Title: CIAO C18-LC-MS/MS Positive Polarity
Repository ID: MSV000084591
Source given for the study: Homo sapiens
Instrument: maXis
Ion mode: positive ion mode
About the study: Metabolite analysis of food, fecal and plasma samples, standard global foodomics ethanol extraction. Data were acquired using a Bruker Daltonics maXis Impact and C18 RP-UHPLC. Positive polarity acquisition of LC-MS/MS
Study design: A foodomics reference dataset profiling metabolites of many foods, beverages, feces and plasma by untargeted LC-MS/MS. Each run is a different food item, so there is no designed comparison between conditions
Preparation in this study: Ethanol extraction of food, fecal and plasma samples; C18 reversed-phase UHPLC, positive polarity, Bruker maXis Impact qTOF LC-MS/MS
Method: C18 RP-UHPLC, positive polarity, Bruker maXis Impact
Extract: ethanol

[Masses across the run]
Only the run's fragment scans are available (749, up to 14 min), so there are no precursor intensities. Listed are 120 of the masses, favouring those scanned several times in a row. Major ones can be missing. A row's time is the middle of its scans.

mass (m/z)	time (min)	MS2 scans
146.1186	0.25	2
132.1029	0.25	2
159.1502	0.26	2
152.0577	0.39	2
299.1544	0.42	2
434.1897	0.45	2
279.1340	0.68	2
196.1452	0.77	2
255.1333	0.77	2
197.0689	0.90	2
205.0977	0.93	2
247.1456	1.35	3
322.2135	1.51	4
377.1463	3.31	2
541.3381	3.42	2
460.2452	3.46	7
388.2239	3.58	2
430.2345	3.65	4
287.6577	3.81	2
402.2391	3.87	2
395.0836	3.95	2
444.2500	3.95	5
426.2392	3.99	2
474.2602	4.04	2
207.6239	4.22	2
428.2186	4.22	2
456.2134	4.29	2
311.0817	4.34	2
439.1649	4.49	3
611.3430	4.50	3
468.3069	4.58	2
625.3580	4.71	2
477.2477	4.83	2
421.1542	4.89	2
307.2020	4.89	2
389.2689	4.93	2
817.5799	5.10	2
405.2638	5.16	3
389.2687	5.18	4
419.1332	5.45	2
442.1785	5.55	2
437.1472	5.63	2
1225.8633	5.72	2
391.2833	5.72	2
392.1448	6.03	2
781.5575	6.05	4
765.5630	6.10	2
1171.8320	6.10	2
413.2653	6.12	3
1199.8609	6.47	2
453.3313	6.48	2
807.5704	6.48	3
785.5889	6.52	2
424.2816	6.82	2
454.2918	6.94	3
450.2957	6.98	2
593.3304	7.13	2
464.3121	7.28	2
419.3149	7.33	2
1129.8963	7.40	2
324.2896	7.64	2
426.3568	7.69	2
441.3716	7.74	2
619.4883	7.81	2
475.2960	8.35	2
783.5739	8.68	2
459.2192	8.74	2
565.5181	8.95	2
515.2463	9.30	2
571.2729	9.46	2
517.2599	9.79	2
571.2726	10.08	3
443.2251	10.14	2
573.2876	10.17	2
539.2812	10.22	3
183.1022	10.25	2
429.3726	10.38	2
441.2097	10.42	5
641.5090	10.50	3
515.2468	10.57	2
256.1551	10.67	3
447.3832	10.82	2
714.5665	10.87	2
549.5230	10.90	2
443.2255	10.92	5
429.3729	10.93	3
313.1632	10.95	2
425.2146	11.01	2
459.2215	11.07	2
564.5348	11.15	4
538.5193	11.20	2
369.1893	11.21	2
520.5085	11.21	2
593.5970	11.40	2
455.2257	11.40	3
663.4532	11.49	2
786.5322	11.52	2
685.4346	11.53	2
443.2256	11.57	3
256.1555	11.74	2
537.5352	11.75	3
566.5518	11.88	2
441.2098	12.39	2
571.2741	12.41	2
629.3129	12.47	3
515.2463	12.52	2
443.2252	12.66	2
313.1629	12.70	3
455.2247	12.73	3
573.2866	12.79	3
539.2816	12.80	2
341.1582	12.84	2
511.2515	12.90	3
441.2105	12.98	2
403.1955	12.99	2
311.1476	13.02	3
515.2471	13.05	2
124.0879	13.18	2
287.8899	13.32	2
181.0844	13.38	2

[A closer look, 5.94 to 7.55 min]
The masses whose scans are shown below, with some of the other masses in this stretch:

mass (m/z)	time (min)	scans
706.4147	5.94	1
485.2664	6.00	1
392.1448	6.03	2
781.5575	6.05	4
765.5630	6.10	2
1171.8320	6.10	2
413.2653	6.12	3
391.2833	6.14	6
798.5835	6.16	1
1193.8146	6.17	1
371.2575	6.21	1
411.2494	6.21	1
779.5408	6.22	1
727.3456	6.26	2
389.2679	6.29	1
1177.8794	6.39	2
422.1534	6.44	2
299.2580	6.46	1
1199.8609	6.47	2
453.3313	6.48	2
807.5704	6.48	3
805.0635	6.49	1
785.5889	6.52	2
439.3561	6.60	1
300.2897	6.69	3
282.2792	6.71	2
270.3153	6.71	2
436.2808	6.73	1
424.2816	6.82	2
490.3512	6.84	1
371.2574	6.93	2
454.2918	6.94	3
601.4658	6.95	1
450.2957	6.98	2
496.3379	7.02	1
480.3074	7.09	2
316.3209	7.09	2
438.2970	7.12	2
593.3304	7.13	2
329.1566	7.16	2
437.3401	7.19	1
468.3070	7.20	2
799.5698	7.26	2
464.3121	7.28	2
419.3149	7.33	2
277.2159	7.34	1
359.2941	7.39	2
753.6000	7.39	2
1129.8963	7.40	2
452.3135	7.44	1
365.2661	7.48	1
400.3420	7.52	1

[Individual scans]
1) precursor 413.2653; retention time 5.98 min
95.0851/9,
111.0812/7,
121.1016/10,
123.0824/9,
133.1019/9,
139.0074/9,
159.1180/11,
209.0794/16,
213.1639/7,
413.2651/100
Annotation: Best ion formula, uncertain: C24H38NaO4+. A better scan would help confirm this. Confidence 0.83.

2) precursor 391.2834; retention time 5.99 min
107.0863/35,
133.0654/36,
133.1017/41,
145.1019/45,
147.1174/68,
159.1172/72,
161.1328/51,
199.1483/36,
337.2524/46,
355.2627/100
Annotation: The ion is C24H39O4+. Confidence 1.00. Likely class: Steroids and steroid derivatives.

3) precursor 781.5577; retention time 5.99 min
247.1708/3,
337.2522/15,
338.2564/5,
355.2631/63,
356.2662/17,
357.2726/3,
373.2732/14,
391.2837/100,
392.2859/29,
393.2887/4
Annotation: The ion is C48H77O8+. Confidence 0.99. Likely class: Steroids and steroid derivatives.

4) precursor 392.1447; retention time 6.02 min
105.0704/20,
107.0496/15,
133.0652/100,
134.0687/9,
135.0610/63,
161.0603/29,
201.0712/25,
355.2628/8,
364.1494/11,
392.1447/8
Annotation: The ion is C24H20F2NO2+. Confidence 1.00. Likely class: Lactams.

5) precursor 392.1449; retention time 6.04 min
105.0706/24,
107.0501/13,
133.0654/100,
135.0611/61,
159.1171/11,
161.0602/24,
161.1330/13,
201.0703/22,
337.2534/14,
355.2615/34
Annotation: The ion is C24H20F2NO2+. Confidence 1.00. Likely class: Lactams.

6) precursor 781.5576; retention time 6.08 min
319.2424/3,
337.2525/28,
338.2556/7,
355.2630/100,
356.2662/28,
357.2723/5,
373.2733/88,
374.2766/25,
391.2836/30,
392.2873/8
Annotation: The ion is C48H77O8+. Confidence 1.00.

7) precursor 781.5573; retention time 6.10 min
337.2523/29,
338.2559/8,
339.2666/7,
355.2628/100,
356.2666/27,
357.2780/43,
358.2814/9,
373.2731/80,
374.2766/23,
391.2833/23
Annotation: The ion is C48H77O8+. Confidence 0.98.

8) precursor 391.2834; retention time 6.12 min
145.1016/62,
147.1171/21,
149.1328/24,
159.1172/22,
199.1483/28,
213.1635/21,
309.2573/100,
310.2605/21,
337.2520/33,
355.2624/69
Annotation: [M+H]+ of 12-Ketolithocholic acid (C24H38O4); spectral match. CC(CCC(=O)O)C1CCC2C3CCC4CC(O)CCC4(C)C3CC(=O)C12C Regioisomers cannot be ruled out by MS2. Class: Lipids and lipid-like molecules > Steroids and steroid derivatives.

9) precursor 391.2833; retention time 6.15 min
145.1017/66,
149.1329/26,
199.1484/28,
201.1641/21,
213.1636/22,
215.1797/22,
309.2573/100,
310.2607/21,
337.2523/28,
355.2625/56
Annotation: Neutral formula C24H38O4 ([M+H]+); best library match 12-Ketolithocholic acid, SMILES CC(CCC(=O)O)C1CCC2C3CCC4CC(O)CCC4(C)C3CC(=O)C12C. Isomers are not excluded. Class: Steroids and steroid derivatives.

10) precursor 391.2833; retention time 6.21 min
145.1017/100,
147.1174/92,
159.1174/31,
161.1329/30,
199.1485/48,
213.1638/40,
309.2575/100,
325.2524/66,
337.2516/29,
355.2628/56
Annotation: C24H38O4, [M+H]+: 12-Ketolithocholic acid or an isomer (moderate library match). CC(CCC(=O)O)C1CCC2C3CCC4CC(O)CCC4(C)C3CC(=O)C12C. Belongs to Lipids and lipid-like molecules / Steroids and steroid derivatives.

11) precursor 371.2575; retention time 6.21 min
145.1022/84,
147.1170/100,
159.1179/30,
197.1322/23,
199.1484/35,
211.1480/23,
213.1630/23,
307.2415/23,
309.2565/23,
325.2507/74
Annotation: The ion is C24H35O3+. Confidence 1.00. Likely class: Steroids and steroid derivatives.
Chance of each structure for C24H34O3 [M+H]+: CC(CCC(=O)O)C1CCC2C3C=CC4C=CCCC4(C)C3CC(=O)C12C (in silico) 10%; 3-Oxo-5beta-chola-8(14),11-dien-24-oic Acid, CC(CCC(=O)O)C1CCC2=C3CCC4CC(=O)CCC4(C)C3C=CC21C 4%; something else 86%

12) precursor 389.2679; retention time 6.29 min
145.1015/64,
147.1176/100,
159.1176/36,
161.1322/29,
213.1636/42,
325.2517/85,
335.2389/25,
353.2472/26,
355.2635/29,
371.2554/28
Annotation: The ion is C24H37O4+. Confidence 1.00. Likely class: Steroids and steroid derivatives.

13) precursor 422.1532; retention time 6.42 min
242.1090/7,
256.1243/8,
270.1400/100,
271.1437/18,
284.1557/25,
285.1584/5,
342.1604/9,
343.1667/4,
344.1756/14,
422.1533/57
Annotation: [M+H]+ of C20H24FN3O4S; a weak lead is CC(C)c1nc(N(C)S(C)(=O)=O)nc(-c2ccc(F)cc2)c1C=CC1OCCO1 or something close to it. Confidence 0.52.

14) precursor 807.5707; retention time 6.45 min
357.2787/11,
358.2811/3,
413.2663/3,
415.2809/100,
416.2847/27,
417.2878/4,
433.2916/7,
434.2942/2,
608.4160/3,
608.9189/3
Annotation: The ion is C48H80NaO8+. Confidence 1.00. Likely class: Steroids and steroid derivatives.

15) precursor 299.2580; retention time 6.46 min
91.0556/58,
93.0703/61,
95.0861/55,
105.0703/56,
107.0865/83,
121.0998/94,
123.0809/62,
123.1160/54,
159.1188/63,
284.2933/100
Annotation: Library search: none. Formula: undetermined. Fragments with one fitting formula: 95.0861 C7H11+, 93.0703 C7H9+, 91.0556 C7H7+. Commonly read as 91.0556 (benzyl or tropylium), though other structures fit.

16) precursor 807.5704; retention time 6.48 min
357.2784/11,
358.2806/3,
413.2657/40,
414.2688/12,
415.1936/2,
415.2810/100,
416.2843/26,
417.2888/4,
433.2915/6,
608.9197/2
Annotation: The ion is C48H80NaO8+. Confidence 1.00. Likely class: Steroids and steroid derivatives.

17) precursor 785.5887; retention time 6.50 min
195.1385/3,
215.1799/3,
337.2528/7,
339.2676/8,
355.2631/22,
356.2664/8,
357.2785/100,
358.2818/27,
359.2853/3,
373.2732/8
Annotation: The ion is C48H81O8+. Confidence 1.00. Likely class: Steroids and steroid derivatives.

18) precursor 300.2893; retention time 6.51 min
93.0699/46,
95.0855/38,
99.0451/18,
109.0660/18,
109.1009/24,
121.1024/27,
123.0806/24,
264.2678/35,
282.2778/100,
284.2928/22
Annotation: The ion is C18H38NO2+. Confidence 1.00.

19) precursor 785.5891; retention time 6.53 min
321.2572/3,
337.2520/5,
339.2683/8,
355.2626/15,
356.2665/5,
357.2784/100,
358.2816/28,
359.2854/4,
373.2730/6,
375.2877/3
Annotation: The ion is C48H81O8+. Confidence 1.00. Likely class: Steroids and steroid derivatives.

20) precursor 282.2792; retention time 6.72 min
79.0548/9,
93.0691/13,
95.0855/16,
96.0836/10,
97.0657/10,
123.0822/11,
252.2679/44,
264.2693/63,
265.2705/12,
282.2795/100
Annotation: The ion is C18H36NO+. Confidence 1.00.

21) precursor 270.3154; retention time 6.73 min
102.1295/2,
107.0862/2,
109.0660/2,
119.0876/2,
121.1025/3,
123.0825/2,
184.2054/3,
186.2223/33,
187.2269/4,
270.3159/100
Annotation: The ion is C18H40N+. Confidence 1.00. Likely class: Organonitrogen compounds.

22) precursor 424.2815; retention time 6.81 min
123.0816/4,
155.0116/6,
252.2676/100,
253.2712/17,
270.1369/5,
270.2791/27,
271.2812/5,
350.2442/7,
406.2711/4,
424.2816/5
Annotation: Level 3: related to LPE O-16:1, with -CH2 (-14.0157 Da). Formula C20H42NO6P, [M+H]+. The formula is firmer than the structure.

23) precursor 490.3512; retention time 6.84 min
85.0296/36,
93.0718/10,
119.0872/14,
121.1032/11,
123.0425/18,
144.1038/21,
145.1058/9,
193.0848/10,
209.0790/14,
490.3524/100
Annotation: Best ion formula, uncertain: C29H48NO5+. Confidence 0.80.

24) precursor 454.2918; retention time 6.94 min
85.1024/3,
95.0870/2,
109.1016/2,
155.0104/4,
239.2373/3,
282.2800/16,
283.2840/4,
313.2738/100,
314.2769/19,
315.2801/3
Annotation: Fragments are those of a lysophosphatidylethanolamine. Mass fits LPE 16:0, C21H44NO7P, as [M+H]+. Branching and the place of the chain on the backbone are not determined.

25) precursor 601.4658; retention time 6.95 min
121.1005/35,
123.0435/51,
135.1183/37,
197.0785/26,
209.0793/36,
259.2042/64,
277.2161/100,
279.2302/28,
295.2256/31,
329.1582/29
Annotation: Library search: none. Formula: undetermined. Fragments with one fitting formula: 135.1183 C10H15+.

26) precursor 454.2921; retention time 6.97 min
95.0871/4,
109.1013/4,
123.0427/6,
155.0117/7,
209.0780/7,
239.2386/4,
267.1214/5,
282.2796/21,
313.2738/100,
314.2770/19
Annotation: LPE 16:0, C21H44NO7P, [M+H]+; lysophosphatidylethanolamine by its class-specific fragments.

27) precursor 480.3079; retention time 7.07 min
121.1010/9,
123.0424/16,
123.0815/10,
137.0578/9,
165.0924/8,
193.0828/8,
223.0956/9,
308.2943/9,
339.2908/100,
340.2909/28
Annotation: Lipid: LPE 18:1 (C23H46NO7P, [M+H]+).

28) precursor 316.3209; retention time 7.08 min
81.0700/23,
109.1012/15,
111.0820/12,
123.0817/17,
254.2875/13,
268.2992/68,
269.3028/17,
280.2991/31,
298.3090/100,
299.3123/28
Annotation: Ion C19H42NO2+, likely [M+H]+ of C19H41NO2; structure open. Confidence 0.97.

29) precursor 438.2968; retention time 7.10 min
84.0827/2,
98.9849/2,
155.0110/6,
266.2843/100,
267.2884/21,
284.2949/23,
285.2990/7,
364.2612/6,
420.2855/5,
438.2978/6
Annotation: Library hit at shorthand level: LPE O-16:1 | C21H44NO6P | [M+H]+. Class: ether lysophosphatidylethanolamine.

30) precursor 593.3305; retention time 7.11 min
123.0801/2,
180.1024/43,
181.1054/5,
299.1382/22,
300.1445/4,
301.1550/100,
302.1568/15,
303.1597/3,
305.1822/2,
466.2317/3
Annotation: The ion is C33H45N4O6+. Confidence 1.00. Likely class: Tetrapyrroles and derivatives.

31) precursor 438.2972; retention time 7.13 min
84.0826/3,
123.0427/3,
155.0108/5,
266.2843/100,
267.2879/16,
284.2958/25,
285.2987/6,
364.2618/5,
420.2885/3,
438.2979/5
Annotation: [M+H]+ of C21H44NO6P. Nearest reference: LPE O-16:1; the fit is partial. The chain is known only by its carbons and double bonds.

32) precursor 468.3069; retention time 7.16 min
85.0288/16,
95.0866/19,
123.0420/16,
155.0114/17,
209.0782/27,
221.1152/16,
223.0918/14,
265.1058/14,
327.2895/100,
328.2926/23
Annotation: Lipid: LPE 17:0 (C22H46NO7P, [M+H]+). Branching and the place of the chain on the backbone are not determined.

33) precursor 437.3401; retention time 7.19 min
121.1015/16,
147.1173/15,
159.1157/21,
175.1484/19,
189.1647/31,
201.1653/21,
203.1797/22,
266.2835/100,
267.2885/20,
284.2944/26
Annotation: The ion is C30H45O2+.

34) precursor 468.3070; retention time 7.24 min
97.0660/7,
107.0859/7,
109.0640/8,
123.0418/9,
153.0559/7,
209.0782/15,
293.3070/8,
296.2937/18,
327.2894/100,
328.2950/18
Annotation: Lipid: LPE 17:0 (C22H46NO7P, [M+H]+).

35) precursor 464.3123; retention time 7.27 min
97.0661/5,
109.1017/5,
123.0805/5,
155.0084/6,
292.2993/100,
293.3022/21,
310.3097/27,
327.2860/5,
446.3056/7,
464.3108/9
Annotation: Ion C23H47NO6P+, likely [M+H]+ of C23H46NO6P; structure open. Confidence 0.95. Likely class: Glycerophospholipids.
Chance of each structure for C23H46NO6P [M+H]+: CCCCCC=CCC=CCCCCCCCCNCCOP(=O)(O)OCC(O)CO (in silico) 14%; something else 86%

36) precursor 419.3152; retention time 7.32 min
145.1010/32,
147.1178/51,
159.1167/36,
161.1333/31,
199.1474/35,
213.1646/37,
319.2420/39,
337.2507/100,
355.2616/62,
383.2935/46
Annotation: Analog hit: 3a,7k-chenodeoxy-cholic-acid | CC(CCC(=O)O)C1CCC2C3C(=O)CC4CC(O)CCC4(C)C3CCC12C | [M+H]+ | delta +28.0313 | +C2H4. Likely C26H42O4, observed as [M+H]+. The formula is firmer than the structure.

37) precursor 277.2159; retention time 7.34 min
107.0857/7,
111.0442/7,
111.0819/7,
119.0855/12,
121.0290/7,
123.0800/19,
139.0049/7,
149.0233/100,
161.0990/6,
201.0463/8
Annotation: The ion is C18H29O2+. A better scan would help confirm this. Some main peaks are unassigned, so the spectrum may be mixed.

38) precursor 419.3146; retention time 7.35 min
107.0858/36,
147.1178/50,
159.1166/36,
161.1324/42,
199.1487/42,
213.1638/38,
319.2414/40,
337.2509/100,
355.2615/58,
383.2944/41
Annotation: Level 3: related to the [M+H]+ ion of 3a,7k-chenodeoxy-cholic-acid, CC(CCC(=O)O)C1CCC2C3C(=O)CC4CC(O)CCC4(C)C3CCC12C, with +C2H4 (+28.0313 Da). Likely C26H42O4, observed as [M+H]+. The link is tentative.

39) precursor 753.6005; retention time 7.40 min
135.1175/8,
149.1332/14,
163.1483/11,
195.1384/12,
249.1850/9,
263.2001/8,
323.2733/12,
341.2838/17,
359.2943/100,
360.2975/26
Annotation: The ion is C48H81O6+. Confidence 1.00. Likely class: Steroids and steroid derivatives.

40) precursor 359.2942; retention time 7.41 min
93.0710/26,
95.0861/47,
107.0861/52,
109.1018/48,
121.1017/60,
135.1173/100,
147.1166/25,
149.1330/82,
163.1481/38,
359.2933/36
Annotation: The ion is C24H39O2+. Confidence 1.00. Likely class: Steroids and steroid derivatives.

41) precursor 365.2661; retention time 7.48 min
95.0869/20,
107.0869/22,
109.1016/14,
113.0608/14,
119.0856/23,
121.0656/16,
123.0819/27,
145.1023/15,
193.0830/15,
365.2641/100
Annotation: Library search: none. Formula candidates: C22H37O4+, score 0.29. Fragments with one fitting formula: 145.1023 C11H13+, 109.1016 C8H13+, 107.0869 C8H11+, 95.0869 C7H11+.

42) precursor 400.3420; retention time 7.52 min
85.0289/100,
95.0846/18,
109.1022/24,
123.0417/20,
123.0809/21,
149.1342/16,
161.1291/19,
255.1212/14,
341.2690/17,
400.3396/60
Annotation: [M+H]+ of CAR 16:0, C23H45NO4 (rule-based lipid annotation). The spectrum gives chain length, not branching or attachment site.

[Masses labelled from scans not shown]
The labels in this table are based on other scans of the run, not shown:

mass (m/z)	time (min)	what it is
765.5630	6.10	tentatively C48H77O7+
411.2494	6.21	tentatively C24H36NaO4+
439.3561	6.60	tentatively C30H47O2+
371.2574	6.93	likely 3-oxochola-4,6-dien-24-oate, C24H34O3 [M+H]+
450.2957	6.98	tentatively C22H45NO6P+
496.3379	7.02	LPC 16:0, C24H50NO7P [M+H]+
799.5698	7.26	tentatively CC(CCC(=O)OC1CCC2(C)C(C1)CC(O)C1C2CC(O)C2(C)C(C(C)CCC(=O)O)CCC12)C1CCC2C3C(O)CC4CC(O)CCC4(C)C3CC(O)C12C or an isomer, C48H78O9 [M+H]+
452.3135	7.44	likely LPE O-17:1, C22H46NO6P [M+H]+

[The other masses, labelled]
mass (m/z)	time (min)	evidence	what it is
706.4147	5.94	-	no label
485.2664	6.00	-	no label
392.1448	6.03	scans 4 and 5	C24H20F2NO2+
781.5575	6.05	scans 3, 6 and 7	C48H77O8+
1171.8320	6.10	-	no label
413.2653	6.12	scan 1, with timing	probably [M+Na]+ of the molecule that gives 391.2833 (putatively 12-Ketolithocholic acid)
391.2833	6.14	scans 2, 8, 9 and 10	putatively 12-Ketolithocholic acid, C24H38O4 [M+H]+
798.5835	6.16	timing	probably [2M+NH4]+ of the molecule that gives 391.2833 (putatively 12-Ketolithocholic acid)
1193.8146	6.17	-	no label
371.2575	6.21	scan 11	C24H35O3+
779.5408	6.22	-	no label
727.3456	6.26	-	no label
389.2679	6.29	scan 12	C24H37O4+
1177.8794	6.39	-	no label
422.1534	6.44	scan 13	tentatively CC(C)c1nc(N(C)S(C)(=O)=O)nc(-c2ccc(F)cc2)c1C=CC1OCCO1 or an isomer, C20H24FN3O4S [M+H]+
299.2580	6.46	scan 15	no label
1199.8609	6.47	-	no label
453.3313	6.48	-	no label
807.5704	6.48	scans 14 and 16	C48H80NaO8+
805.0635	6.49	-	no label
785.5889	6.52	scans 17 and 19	C48H81O8+
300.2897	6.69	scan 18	C18H38NO2+
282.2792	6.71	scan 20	C18H36NO+
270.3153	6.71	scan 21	C18H40N+
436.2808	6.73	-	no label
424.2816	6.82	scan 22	probably C20H42NO6P [M+H]+
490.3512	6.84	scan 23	tentatively C29H48NO5+
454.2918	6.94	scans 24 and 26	LPE 16:0, C21H44NO7P [M+H]+
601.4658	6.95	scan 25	no label
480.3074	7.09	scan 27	LPE 18:1, C23H46NO7P [M+H]+
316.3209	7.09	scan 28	probably C19H41NO2 [M+H]+
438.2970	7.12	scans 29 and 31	putatively LPE O-16:1, C21H44NO6P [M+H]+
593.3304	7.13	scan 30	C33H45N4O6+
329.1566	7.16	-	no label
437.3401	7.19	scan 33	probably C30H45O2+
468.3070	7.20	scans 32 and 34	LPE 17:0, C22H46NO7P [M+H]+
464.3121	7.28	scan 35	probably C23H46NO6P [M+H]+
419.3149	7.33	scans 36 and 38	probably C26H42O4 [M+H]+
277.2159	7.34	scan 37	probably C18H29O2+ (the spectrum may be mixed)
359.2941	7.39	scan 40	C24H39O2+
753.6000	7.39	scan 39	C48H81O6+
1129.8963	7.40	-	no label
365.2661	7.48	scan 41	no label
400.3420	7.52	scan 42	CAR 16:0, C23H45NO4 [M+H]+

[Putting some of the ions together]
- At 6.14 min, 3 masses probably come from one molecule, putatively 12-Ketolithocholic acid (C24H38O4): 391.2833 [M+H]+, 413.2653 [M+Na]+ and 798.5835 [2M+NH4]+.